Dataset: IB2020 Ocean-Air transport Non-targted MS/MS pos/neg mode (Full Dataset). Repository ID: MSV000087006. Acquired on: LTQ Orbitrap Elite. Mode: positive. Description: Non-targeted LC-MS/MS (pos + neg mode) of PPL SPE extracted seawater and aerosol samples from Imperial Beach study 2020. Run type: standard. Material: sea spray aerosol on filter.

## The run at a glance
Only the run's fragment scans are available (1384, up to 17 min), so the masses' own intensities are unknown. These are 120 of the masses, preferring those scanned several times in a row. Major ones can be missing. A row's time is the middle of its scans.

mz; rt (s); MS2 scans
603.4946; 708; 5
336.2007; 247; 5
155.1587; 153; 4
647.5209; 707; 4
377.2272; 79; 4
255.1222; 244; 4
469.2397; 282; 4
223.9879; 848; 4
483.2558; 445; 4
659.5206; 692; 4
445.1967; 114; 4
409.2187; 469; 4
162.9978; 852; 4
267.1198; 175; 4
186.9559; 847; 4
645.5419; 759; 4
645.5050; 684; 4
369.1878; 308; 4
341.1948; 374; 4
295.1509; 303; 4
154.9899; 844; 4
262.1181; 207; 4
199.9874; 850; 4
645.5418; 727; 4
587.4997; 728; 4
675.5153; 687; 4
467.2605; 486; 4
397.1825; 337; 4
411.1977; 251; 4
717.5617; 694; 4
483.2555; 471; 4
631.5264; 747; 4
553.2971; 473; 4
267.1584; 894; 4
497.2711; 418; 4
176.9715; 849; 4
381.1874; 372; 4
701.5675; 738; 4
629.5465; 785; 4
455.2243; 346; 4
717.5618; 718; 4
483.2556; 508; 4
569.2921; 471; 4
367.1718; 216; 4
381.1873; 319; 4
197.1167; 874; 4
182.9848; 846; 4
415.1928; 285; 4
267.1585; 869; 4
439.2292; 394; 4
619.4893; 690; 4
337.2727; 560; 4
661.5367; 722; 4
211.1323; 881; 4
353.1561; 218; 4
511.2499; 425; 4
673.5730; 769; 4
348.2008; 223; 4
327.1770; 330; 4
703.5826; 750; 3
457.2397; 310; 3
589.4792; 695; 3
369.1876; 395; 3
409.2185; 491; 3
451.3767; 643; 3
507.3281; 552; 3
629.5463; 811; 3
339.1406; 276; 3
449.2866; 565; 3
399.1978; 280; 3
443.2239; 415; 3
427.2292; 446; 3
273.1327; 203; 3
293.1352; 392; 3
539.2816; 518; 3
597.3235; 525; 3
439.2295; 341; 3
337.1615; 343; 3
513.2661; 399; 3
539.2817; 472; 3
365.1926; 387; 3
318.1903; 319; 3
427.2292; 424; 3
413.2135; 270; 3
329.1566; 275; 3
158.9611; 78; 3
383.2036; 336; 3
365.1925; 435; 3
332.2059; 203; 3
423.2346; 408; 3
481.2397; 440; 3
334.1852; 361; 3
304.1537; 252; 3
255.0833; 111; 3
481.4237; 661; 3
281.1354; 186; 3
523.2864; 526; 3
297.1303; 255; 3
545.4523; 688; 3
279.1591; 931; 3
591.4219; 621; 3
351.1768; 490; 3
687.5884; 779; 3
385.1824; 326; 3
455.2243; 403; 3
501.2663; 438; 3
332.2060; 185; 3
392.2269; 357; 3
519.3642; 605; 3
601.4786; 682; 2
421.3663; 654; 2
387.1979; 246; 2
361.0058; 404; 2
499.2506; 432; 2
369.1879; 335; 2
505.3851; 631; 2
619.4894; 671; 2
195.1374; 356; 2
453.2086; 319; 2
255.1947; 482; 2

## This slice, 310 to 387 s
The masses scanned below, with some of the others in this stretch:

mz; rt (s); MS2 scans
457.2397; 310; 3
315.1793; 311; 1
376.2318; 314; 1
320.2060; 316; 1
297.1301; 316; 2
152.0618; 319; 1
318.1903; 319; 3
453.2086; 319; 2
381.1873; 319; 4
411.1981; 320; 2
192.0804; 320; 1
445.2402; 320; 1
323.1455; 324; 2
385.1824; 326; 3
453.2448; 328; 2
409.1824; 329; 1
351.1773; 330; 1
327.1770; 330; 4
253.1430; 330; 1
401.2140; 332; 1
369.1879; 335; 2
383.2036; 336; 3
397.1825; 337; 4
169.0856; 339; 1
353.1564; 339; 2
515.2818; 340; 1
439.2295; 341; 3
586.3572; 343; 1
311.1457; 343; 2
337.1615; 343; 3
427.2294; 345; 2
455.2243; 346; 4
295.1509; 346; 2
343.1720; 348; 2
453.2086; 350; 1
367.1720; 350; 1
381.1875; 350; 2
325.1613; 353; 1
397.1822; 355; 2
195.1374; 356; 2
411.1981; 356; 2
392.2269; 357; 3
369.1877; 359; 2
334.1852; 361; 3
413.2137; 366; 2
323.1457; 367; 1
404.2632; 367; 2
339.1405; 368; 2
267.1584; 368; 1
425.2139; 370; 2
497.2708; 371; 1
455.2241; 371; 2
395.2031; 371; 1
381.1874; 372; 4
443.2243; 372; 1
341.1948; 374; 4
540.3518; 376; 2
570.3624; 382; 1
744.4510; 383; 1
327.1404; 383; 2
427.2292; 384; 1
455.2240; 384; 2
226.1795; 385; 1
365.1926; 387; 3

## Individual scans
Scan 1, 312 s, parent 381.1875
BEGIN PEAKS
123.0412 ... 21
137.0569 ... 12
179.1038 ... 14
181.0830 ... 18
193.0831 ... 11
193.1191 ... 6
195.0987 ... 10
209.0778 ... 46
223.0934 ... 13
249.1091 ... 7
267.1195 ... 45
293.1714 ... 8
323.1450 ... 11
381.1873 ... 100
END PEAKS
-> Ion C18H30NaO7+, likely [M+Na]+ of C18H30O7; structure open.
Peaks: 137.0569 C6H10NaO2+; 179.1038 C9H16NaO2+; 181.0830 C8H14NaO3+; 193.0831 C9H14NaO3+; 193.1191 C10H18NaO2+; 195.0987 C9H16NaO3+; 209.0778 C9H14NaO4+; 223.0934 C10H16NaO4+; 249.1091 C12H18NaO4+; 267.1195 C12H20NaO5+; 293.1714 C15H26NaO4+ (C3H4O3 lost); 323.1450 C15H24NaO6+ (C3H6O lost); 381.1873 C18H30NaO7+ (precursor)

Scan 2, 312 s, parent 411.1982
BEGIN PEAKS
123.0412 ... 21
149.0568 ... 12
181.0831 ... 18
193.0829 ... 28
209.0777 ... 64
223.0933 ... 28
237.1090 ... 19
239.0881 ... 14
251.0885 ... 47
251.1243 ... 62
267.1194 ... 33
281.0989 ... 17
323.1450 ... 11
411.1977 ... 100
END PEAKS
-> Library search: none. Tentative formulas, best first: C19H32NaO8+ 0.33.

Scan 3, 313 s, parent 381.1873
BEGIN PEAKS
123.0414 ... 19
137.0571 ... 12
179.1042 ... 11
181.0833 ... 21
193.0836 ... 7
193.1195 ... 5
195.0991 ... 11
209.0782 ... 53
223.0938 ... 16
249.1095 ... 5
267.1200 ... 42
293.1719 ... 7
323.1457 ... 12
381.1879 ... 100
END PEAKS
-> Ion C18H30NaO7+, likely [M+Na]+ of C18H30O7; structure open.
Peaks: 137.0571 C6H10NaO2+; 179.1042 C9H16NaO2+; 181.0833 C8H14NaO3+; 193.0836 C9H14NaO3+; 193.1195 C10H18NaO2+; 195.0991 C9H16NaO3+; 209.0782 C9H14NaO4+; 223.0938 C10H16NaO4+; 249.1095 C12H18NaO4+; 381.1879 C18H30NaO7+ (precursor)

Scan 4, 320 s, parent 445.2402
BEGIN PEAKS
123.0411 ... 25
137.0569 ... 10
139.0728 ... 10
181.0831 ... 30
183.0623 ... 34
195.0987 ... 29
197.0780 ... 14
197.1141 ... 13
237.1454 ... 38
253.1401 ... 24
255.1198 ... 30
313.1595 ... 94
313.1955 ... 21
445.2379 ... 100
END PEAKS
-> Tentative composition C20H38NaO9+.
Peaks: 137.0569 C6H10NaO2+; 139.0728 C6H12NaO2+; 181.0831 C8H14NaO3+; 183.0623 C7H12NaO4+; 195.0987 C9H16NaO3+; 197.0780 C8H14NaO4+; 197.1141 C9H18NaO3+; 237.1454 C12H22NaO3+; 253.1401 C12H22NaO4+; 255.1198 C11H20NaO5+; 313.1595 C14H26NaO6+; 313.1955 C15H30NaO5+; 445.2379 C20H38NaO9+ (precursor)

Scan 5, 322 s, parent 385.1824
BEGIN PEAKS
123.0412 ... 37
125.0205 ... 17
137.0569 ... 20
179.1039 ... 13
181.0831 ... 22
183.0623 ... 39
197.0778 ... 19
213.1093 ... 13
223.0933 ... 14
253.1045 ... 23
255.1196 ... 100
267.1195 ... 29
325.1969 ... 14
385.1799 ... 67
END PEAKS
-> Tentative composition C17H30NaO8+.
Peaks: 125.0205 C4H6NaO3+; 137.0569 C6H10NaO2+; 179.1039 C9H16NaO2+; 181.0831 C8H14NaO3+; 183.0623 C7H12NaO4+; 197.0778 C8H14NaO4+; 213.1093 C9H18NaO4+; 223.0933 C10H16NaO4+; 253.1045 C11H18NaO5+; 255.1196 C11H20NaO5+; 267.1195 C12H20NaO5+; 385.1799 C17H30NaO8+ (precursor)

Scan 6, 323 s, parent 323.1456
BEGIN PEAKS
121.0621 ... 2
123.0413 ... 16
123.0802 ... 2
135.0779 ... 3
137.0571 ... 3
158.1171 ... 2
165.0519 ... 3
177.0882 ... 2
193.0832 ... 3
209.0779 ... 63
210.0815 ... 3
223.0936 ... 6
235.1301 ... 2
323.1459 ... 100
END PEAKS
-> Ion C15H24NaO6+, likely [M+Na]+ of C15H24O6; structure open.
Peaks: 135.0779 C7H12NaO+; 137.0571 C6H10NaO2+; 165.0519 C7H10NaO3+; 209.0779 C9H14NaO4+; 223.0936 C10H16NaO4+; 323.1459 C15H24NaO6+ (precursor)

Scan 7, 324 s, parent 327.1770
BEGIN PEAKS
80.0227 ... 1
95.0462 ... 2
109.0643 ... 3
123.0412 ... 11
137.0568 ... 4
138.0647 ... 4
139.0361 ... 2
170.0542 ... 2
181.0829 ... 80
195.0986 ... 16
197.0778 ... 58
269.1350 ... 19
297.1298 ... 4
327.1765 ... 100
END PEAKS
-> Tentative composition C15H28NaO6+.
Peaks: 109.0643 C7H9O+; 137.0568 C6H10NaO2+; 181.0829 C8H14NaO3+; 195.0986 C9H16NaO3+; 197.0778 C8H14NaO4+; 269.1350 C12H22NaO5+ (C3H6O lost); 297.1298 C13H22NaO6+ (C2H6 lost); 327.1765 C15H28NaO6+ (precursor)

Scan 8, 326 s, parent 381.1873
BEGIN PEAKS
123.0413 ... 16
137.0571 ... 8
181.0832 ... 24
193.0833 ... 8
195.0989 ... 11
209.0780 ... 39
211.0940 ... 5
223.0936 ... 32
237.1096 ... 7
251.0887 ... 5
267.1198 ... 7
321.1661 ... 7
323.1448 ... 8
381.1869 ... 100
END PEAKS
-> Ion C18H30NaO7+, likely [M+Na]+ of C18H30O7; structure open.
Peaks: 137.0571 C6H10NaO2+; 181.0832 C8H14NaO3+; 193.0833 C9H14NaO3+; 195.0989 C9H16NaO3+; 209.0780 C9H14NaO4+; 211.0940 C9H16NaO4+; 223.0936 C10H16NaO4+; 251.0887 C11H16NaO5+; 267.1198 C12H20NaO5+; 321.1661 C16H26NaO5+ (C2H4O2 lost); 323.1448 C15H24NaO6+ (C3H6O lost); 381.1869 C18H30NaO7+ (precursor)

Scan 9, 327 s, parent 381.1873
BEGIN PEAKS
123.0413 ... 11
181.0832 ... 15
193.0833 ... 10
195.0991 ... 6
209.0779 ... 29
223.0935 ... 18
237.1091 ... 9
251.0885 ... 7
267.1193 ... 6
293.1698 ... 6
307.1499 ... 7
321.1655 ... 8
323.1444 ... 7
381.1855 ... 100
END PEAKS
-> Ion C18H30NaO7+, likely [M+Na]+ of C18H30O7; structure open.
Peaks: 181.0832 C8H14NaO3+; 193.0833 C9H14NaO3+; 195.0991 C9H16NaO3+; 209.0779 C9H14NaO4+; 223.0935 C10H16NaO4+; 237.1091 C11H18NaO4+; 251.0885 C11H16NaO5+; 267.1193 C12H20NaO5+; 293.1698 C15H26NaO4+ (C3H4O3 lost); 307.1499 C15H24NaO5+ (C3H6O2 lost); 321.1655 C16H26NaO5+ (C2H4O2 lost); 323.1444 C15H24NaO6+ (C3H6O lost); 381.1855 C18H30NaO7+ (precursor)

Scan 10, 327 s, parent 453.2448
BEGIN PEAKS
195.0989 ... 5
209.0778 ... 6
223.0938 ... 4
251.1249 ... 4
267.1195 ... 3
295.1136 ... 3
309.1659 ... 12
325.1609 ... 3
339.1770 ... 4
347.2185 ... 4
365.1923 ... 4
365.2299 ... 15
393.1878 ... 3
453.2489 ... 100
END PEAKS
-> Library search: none. Tentative formulas, best first: C22H38NaO8+ 0.12.

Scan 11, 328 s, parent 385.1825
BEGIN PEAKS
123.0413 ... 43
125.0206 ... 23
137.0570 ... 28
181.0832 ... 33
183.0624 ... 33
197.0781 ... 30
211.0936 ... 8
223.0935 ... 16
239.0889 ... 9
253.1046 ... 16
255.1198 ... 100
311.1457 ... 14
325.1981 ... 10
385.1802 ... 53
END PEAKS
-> Tentative composition C17H30NaO8+.
Peaks: 125.0206 C4H6NaO3+; 137.0570 C6H10NaO2+; 181.0832 C8H14NaO3+; 183.0624 C7H12NaO4+; 197.0781 C8H14NaO4+; 211.0936 C9H16NaO4+; 223.0935 C10H16NaO4+; 239.0889 C10H16NaO5+; 253.1046 C11H18NaO5+; 255.1198 C11H20NaO5+; 385.1802 C17H30NaO8+ (precursor)

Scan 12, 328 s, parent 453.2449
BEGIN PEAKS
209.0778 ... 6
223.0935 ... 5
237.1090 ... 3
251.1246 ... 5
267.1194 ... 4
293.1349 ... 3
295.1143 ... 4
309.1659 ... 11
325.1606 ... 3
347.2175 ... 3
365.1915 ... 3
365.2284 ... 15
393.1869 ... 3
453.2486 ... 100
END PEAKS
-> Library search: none. Tentative formulas, best first: C22H38NaO8+ 0.15.

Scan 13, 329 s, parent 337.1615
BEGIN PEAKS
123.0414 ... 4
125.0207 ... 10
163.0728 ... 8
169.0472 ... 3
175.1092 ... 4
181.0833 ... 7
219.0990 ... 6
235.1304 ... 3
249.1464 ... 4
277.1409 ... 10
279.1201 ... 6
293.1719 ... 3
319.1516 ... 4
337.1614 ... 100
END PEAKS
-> Ion C16H26NaO6+, likely [M+Na]+ of C16H26O6; structure open.
Peaks: 125.0207 C4H6NaO3+; 163.0728 C8H12NaO2+; 169.0472 C6H10NaO4+; 175.1092 C10H16NaO+; 181.0833 C8H14NaO3+; 219.0990 C11H16NaO3+; 277.1409 C14H22NaO4+ (C2H4O2 lost); 293.1719 C15H26NaO4+ (CO2 lost); 319.1516 C16H24NaO5+ (H2O lost); 337.1614 C16H26NaO6+ (precursor)

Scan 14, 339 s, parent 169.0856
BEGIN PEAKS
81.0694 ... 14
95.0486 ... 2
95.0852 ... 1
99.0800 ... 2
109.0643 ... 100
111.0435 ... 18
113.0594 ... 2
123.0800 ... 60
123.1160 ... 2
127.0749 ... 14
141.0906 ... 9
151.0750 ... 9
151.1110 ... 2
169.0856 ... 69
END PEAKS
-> Ion C9H13O3+, likely [M+H]+ of C9H12O3; structure open.
Structure candidates for C9H12O3 [M+H]+, most likely first: 3-methyl-2-(3-oxobutyl)-2H-furan-5-one, CC(=O)CCC1OC(=O)C=C1C (14%); 3,5-dimethyl-5-(2-oxopropyl)furan-2-one, CC(=O)CC1(C)C=C(C)C(=O)O1 (14%); CC(=O)CCC1=C(C)COC1=O (in silico) (5%); something else (67%)
Peaks: 81.0694 C6H9+ (C3H4O3 lost); 109.0643 C7H9O+ (C2H4O2 lost); 111.0435 C6H7O2+ (C3H6O lost); 127.0749 C7H11O2+ (C2H2O lost); 141.0906 C8H13O2+ (CO lost); 151.0750 C9H11O2+ (H2O lost); 169.0856 C9H13O3+ (precursor)

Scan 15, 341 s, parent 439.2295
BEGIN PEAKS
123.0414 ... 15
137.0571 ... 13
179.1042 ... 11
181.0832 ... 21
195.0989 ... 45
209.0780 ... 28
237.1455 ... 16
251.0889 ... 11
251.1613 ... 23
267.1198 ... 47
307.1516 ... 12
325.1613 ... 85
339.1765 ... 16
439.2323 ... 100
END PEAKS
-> Ion C21H36NaO8+, likely [M+Na]+ of C21H36O8; structure open.
Peaks: 137.0571 C6H10NaO2+; 179.1042 C9H16NaO2+; 181.0832 C8H14NaO3+; 195.0989 C9H16NaO3+; 209.0780 C9H14NaO4+; 237.1455 C12H22NaO3+; 251.0889 C11H16NaO5+; 251.1613 C13H24NaO3+; 307.1516 C15H24NaO5+; 439.2323 C21H36NaO8+ (precursor)

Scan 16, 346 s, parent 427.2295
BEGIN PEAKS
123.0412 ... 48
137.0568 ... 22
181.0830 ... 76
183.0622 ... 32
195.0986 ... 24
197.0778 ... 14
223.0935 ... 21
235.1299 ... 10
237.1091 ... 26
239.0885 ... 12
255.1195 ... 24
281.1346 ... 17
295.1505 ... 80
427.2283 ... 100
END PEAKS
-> Ion C20H36NaO8+, likely [M+Na]+ of C20H36O8; structure open.
Peaks: 137.0568 C6H10NaO2+; 181.0830 C8H14NaO3+; 183.0622 C7H12NaO4+; 195.0986 C9H16NaO3+; 197.0778 C8H14NaO4+; 223.0935 C10H16NaO4+; 235.1299 C12H20NaO3+; 237.1091 C11H18NaO4+; 239.0885 C10H16NaO5+; 255.1195 C11H20NaO5+; 281.1346 C13H22NaO5+; 295.1505 C14H24NaO5+; 427.2283 C20H36NaO8+ (precursor)

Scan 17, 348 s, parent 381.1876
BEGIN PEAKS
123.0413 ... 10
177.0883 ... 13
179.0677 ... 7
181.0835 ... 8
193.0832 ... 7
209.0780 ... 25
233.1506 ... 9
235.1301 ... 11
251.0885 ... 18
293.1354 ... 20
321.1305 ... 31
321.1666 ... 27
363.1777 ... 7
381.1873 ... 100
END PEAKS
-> Ion C18H30NaO7+, likely [M+Na]+ of C18H30O7; structure open.
Peaks: 177.0883 C9H14NaO2+; 179.0677 C8H12NaO3+; 181.0835 C8H14NaO3+; 193.0832 C9H14NaO3+; 209.0780 C9H14NaO4+; 233.1506 C13H22NaO2+; 235.1301 C12H20NaO3+; 251.0885 C11H16NaO5+; 321.1305 C15H22NaO6+ (C3H8O lost); 321.1666 C16H26NaO5+ (C2H4O2 lost); 363.1777 C18H28NaO6+ (H2O lost); 381.1873 C18H30NaO7+ (precursor)

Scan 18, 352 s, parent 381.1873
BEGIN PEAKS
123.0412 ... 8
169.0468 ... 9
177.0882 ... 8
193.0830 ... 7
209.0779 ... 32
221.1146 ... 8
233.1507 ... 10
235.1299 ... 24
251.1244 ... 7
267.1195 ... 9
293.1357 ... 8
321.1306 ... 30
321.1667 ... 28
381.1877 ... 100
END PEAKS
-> Ion C18H30NaO7+, likely [M+Na]+ of C18H30O7; structure open.
Peaks: 169.0468 C6H10NaO4+; 177.0882 C9H14NaO2+; 193.0830 C9H14NaO3+; 209.0779 C9H14NaO4+; 221.1146 C11H18NaO3+; 233.1507 C13H22NaO2+; 235.1299 C12H20NaO3+; 251.1244 C12H20NaO4+; 267.1195 C12H20NaO5+; 321.1306 C15H22NaO6+ (C3H8O lost); 321.1667 C16H26NaO5+ (C2H4O2 lost); 381.1877 C18H30NaO7+ (precursor)

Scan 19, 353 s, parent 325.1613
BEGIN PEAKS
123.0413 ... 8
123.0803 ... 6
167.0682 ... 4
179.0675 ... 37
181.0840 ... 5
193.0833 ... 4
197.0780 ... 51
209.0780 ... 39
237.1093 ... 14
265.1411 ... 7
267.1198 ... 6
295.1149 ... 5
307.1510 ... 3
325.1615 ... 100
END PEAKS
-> Ion C15H26NaO6+, likely [M+Na]+ of C15H26O6; structure open.
Peaks: 167.0682 C7H12NaO3+; 179.0675 C8H12NaO3+; 193.0833 C9H14NaO3+; 197.0780 C8H14NaO4+; 209.0780 C9H14NaO4+; 237.1093 C11H18NaO4+ (C4H8O2 lost); 265.1411 C13H22NaO4+ (C2H4O2 lost); 295.1149 C13H20NaO6+ (C2H6 lost); 307.1510 C15H24NaO5+ (H2O lost); 325.1615 C15H26NaO6+ (precursor)

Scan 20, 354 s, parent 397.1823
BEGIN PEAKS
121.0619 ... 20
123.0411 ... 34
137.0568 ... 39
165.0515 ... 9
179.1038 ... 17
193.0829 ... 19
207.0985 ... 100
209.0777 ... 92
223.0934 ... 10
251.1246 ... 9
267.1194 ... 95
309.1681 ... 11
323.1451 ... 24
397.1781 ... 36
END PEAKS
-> Ion C18H30NaO8+, likely [M+Na]+ of C18H30O8; structure open.
Peaks: 121.0619 C6H10NaO+; 137.0568 C6H10NaO2+; 165.0515 C7H10NaO3+; 179.1038 C9H16NaO2+; 193.0829 C9H14NaO3+; 207.0985 C10H16NaO3+; 209.0777 C9H14NaO4+; 223.0934 C10H16NaO4+; 251.1246 C12H20NaO4+; 267.1194 C12H20NaO5+; 323.1451 C15H24NaO6+ (C3H6O2 lost); 397.1781 C18H30NaO8+ (precursor)

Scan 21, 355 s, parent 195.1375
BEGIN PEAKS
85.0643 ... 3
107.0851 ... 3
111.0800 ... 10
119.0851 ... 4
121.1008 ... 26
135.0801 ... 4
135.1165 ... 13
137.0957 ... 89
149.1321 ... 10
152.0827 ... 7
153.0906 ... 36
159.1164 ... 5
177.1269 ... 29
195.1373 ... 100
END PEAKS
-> Ion formula C12H19O2+; adduct and structure open.
Peaks: 111.0800 C7H11O+ (C5H8O lost); 119.0851 C9H11+ (C3H8O2 lost); 121.1008 C9H13+ (C3H6O2 lost); 135.1165 C10H15+ (C2H4O2 lost); 137.0957 C9H13O+ (C3H6O lost); 149.1321 C11H17+ (CH2O2 lost); 153.0906 C9H13O2+ (C3H6 lost); 159.1164 C12H15+ (2 H2O lost); 177.1269 C12H17O+ (H2O lost); 195.1373 C12H19O2+ (precursor)

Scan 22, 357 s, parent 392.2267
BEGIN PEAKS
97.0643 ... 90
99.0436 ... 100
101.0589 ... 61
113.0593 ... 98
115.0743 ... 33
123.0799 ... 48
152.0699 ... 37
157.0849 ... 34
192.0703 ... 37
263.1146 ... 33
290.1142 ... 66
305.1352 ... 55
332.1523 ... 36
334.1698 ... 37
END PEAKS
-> Elutes with scan 20, and the two masses fit one molecule, C18H30O8, as [M+Na]+ there and [M+NH4]+ here. The ion is then C18H34NO8+.
Peaks: 97.0643 C6H9O+; 99.0436 C5H7O2+; 101.0589 C5H9O2+; 113.0593 C6H9O2+; 115.0743 C6H11O2+; 152.0699 C8H10NO2+; 157.0849 C8H13O3+

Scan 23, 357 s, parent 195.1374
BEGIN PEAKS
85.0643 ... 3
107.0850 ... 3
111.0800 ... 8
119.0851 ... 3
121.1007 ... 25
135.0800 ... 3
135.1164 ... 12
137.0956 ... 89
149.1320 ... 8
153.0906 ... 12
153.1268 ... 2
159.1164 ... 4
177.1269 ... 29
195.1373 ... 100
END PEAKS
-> Ion formula C12H19O2+; adduct and structure open.
Peaks: 111.0800 C7H11O+ (C5H8O lost); 121.1007 C9H13+ (C3H6O2 lost); 135.1164 C10H15+ (C2H4O2 lost); 137.0956 C9H13O+ (C3H6O lost); 149.1320 C11H17+ (CH2O2 lost); 153.0906 C9H13O2+ (C3H6 lost); 159.1164 C12H15+ (2 H2O lost); 177.1269 C12H17O+ (H2O lost); 195.1373 C12H19O2+ (precursor)

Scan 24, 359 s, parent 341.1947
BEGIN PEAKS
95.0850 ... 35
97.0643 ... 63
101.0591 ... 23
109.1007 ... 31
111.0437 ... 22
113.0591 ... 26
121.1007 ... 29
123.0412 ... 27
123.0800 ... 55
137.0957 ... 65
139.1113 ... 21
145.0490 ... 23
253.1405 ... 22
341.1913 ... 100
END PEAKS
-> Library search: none. No formula scored well. Small ions: 121.1007 C9H13+, 109.1007 C8H13+, 95.0850 C7H11+.

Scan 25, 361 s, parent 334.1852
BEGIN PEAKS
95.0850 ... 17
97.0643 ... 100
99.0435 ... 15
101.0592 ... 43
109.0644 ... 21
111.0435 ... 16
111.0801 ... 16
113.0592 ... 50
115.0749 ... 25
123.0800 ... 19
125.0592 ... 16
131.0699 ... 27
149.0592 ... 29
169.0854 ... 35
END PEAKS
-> Ion C15H28NO7+, likely [M+NH4]+ of C15H24O7; structure open.
Peaks: 95.0850 C7H11+; 97.0643 C6H9O+; 99.0435 C5H7O2+; 101.0592 C5H9O2+; 109.0644 C7H9O+; 111.0435 C6H7O2+; 111.0801 C7H11O+; 113.0592 C6H9O2+; 115.0749 C6H11O2+; 125.0592 C7H9O2+; 131.0699 C6H11O3+; 149.0592 C9H9O2+; 169.0854 C9H13O3+

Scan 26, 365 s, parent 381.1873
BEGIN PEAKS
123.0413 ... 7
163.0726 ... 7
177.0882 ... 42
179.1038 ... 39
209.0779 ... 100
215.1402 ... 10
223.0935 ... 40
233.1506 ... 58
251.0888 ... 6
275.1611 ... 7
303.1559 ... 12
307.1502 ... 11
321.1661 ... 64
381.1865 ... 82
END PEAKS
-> Ion C18H30NaO7+, likely [M+Na]+ of C18H30O7; structure open.
Peaks: 163.0726 C8H12NaO2+; 177.0882 C9H14NaO2+; 179.1038 C9H16NaO2+; 209.0779 C9H14NaO4+; 215.1402 C13H20NaO+; 223.0935 C10H16NaO4+; 233.1506 C13H22NaO2+; 251.0888 C11H16NaO5+; 275.1611 C15H24NaO3+; 307.1502 C15H24NaO5+ (C3H6O2 lost); 321.1661 C16H26NaO5+ (C2H4O2 lost); 381.1865 C18H30NaO7+ (precursor)

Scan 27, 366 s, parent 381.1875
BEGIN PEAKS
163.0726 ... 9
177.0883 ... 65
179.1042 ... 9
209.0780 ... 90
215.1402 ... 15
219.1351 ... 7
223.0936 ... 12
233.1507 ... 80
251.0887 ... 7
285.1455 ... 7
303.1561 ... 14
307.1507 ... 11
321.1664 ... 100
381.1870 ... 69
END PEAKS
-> Ion C18H30NaO7+, likely [M+Na]+ of C18H30O7; structure open.
Peaks: 163.0726 C8H12NaO2+; 177.0883 C9H14NaO2+; 179.1042 C9H16NaO2+; 209.0780 C9H14NaO4+; 215.1402 C13H20NaO+; 219.1351 C12H20NaO2+; 223.0936 C10H16NaO4+; 233.1507 C13H22NaO2+; 251.0887 C11H16NaO5+; 321.1664 C16H26NaO5+ (C2H4O2 lost); 381.1870 C18H30NaO7+ (precursor)

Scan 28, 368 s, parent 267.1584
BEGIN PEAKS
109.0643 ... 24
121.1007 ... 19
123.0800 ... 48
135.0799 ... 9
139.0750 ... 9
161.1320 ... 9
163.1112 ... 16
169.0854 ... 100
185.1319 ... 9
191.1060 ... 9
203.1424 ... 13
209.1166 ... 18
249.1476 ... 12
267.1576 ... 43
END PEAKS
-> Ion formula C15H23O4+; adduct and structure open.
Peaks: 109.0643 C7H9O+; 121.1007 C9H13+; 135.0799 C9H11O+; 139.0750 C8H11O2+; 161.1320 C12H17+; 163.1112 C11H15O+; 169.0854 C9H13O3+ (C6H10O lost); 185.1319 C14H17+; 191.1060 C12H15O2+ (C3H8O2 lost); 203.1424 C14H19O+ (CH2O2 + H2O lost); 209.1166 C12H17O3+ (C3H6O lost); 249.1476 C15H21O3+ (H2O lost); 267.1576 C15H23O4+ (precursor)

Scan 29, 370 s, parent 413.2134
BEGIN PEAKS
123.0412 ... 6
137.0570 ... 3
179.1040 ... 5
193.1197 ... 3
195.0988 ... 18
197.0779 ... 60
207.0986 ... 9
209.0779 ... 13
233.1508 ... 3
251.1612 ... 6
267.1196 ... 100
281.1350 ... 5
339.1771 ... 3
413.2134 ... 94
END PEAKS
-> Ion C19H34NaO8+, likely [M+Na]+ of C19H34O8; structure open.
Peaks: 179.1040 C9H16NaO2+; 195.0988 C9H16NaO3+; 197.0779 C8H14NaO4+; 207.0986 C10H16NaO3+; 209.0779 C9H14NaO4+; 251.1612 C13H24NaO3+; 267.1196 C12H20NaO5+; 281.1350 C13H22NaO5+; 413.2134 C19H34NaO8+ (precursor)

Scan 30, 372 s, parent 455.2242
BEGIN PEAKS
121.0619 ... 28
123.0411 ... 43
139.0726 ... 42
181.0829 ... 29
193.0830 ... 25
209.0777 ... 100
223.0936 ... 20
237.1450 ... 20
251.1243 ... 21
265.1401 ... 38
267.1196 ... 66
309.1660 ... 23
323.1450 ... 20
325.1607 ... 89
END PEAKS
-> Ion C21H36NaO9+, likely [M+Na]+ of C21H36O9; structure open.
Peaks: 121.0619 C6H10NaO+; 139.0726 C6H12NaO2+; 181.0829 C8H14NaO3+; 193.0830 C9H14NaO3+; 209.0777 C9H14NaO4+; 223.0936 C10H16NaO4+; 237.1450 C12H22NaO3+; 251.1243 C12H20NaO4+; 265.1401 C13H22NaO4+; 267.1196 C12H20NaO5+; 309.1660 C15H26NaO5+; 323.1450 C15H24NaO6+; 325.1607 C15H26NaO6+

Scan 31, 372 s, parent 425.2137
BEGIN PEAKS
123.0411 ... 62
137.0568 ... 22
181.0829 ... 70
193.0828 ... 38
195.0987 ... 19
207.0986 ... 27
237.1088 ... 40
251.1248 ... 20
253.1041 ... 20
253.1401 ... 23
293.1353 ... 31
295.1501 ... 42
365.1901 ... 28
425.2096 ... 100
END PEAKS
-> Ion C20H34NaO8+, likely [M+Na]+ of C20H34O8; structure open.
Peaks: 137.0568 C6H10NaO2+; 181.0829 C8H14NaO3+; 193.0828 C9H14NaO3+; 195.0987 C9H16NaO3+; 207.0986 C10H16NaO3+; 237.1088 C11H18NaO4+; 251.1248 C12H20NaO4+; 253.1041 C11H18NaO5+; 253.1401 C12H22NaO4+; 293.1353 C14H22NaO5+; 295.1501 C14H24NaO5+; 365.1901 C18H30NaO6+ (C2H4O2 lost); 425.2096 C20H34NaO8+ (precursor)

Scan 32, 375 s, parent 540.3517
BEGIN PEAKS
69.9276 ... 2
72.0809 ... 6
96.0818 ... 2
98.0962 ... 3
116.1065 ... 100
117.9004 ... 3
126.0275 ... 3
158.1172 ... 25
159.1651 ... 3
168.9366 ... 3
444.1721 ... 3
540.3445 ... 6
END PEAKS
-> Ion formula C29H50NO8+; adduct and structure open.
Peaks: 72.0809 C4H10N+; 116.1065 C6H14NO+; 158.1172 C8H16NO2+

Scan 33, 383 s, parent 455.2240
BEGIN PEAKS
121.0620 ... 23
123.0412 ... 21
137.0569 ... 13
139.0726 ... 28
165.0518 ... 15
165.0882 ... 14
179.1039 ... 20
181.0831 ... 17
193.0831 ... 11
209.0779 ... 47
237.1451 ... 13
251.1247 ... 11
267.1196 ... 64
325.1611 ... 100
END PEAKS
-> Ion C21H36NaO9+, likely [M+Na]+ of C21H36O9; structure open.
Peaks: 121.0620 C6H10NaO+; 137.0569 C6H10NaO2+; 139.0726 C6H12NaO2+; 165.0518 C7H10NaO3+; 165.0882 C8H14NaO2+; 179.1039 C9H16NaO2+; 181.0831 C8H14NaO3+; 193.0831 C9H14NaO3+; 209.0779 C9H14NaO4+; 237.1451 C12H22NaO3+; 251.1247 C12H20NaO4+; 267.1196 C12H20NaO5+

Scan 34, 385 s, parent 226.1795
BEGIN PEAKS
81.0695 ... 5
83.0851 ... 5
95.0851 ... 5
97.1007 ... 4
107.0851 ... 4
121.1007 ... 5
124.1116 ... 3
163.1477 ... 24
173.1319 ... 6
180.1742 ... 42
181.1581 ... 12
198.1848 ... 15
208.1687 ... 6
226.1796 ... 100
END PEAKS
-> Ion formula C13H24NO2+; adduct and structure open.
Peaks: 81.0695 C6H9+; 83.0851 C6H11+; 95.0851 C7H11+; 97.1007 C7H13+; 107.0851 C8H11+; 121.1007 C9H13+; 124.1116 C8H14N+; 163.1477 C12H19+ (CH5NO2 lost); 173.1319 C13H17+ (2 H2O + NH3 lost); 180.1742 C12H22N+ (CH2O2 lost); 181.1581 C12H21O+ (CH3NO lost); 198.1848 C12H24NO+ (CO lost); 208.1687 C13H22NO+ (H2O lost); 226.1796 C13H24NO2+ (precursor)

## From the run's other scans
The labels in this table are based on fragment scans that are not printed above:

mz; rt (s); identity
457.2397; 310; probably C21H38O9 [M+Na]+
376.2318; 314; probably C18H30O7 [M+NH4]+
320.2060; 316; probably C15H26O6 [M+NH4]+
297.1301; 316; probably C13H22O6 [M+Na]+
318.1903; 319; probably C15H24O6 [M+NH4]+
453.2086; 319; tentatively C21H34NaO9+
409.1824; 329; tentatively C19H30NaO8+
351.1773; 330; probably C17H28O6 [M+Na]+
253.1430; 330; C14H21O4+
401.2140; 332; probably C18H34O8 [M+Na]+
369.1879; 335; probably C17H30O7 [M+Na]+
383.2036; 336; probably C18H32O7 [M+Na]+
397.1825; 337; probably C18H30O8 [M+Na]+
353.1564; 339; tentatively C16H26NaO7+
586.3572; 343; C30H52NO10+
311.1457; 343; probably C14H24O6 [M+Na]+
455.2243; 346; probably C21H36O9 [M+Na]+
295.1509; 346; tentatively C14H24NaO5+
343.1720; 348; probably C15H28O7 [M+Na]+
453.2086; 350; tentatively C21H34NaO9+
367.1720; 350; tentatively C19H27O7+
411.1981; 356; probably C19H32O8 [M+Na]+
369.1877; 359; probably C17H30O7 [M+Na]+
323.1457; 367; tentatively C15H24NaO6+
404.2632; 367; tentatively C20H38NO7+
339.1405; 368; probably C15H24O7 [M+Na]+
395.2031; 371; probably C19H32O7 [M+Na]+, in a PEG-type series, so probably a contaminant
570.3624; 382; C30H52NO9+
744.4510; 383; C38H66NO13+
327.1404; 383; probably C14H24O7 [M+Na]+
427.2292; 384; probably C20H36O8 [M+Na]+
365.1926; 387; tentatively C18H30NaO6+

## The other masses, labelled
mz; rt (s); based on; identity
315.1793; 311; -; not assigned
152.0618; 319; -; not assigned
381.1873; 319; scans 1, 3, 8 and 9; probably C18H30O7 [M+Na]+
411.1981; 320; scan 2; not assigned
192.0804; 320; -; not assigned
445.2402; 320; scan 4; tentatively C20H38NaO9+
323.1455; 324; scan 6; probably C15H24O6 [M+Na]+
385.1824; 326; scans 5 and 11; tentatively C17H30NaO8+
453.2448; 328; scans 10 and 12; not assigned
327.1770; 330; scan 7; tentatively C15H28NaO6+
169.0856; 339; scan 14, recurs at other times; probably C9H12O3 [M+H]+ (perhaps background, or a peak's tail)
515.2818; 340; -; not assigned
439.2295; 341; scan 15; probably C21H36O8 [M+Na]+, in a PEG-type series, so probably a contaminant
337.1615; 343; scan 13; probably C16H26O6 [M+Na]+
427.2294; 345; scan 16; probably C20H36O8 [M+Na]+
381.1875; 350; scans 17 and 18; probably C18H30O7 [M+Na]+
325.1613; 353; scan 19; probably C15H26O6 [M+Na]+
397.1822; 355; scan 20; probably C18H30O8 [M+Na]+
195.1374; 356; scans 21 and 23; C12H19O2+
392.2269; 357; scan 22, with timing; probably [M+NH4]+ of the molecule that gives 397.1822 (C18H30O8)
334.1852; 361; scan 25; probably C15H24O7 [M+NH4]+
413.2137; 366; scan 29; probably C19H34O8 [M+Na]+
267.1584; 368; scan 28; C15H23O4+
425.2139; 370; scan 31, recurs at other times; probably C20H34O8 [M+Na]+ (perhaps background, or a peak's tail)
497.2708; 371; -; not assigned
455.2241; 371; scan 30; probably C21H36O9 [M+Na]+
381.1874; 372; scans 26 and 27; probably C18H30O7 [M+Na]+
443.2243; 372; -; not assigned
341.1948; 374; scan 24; not assigned
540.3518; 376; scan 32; C29H50NO8+
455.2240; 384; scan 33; probably C21H36O9 [M+Na]+
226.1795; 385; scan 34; C13H24NO2+

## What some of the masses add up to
- At 355 s, 2 masses probably come from one molecule, C18H30O8: 397.1822 [M+Na]+ and 392.2269 [M+NH4]+.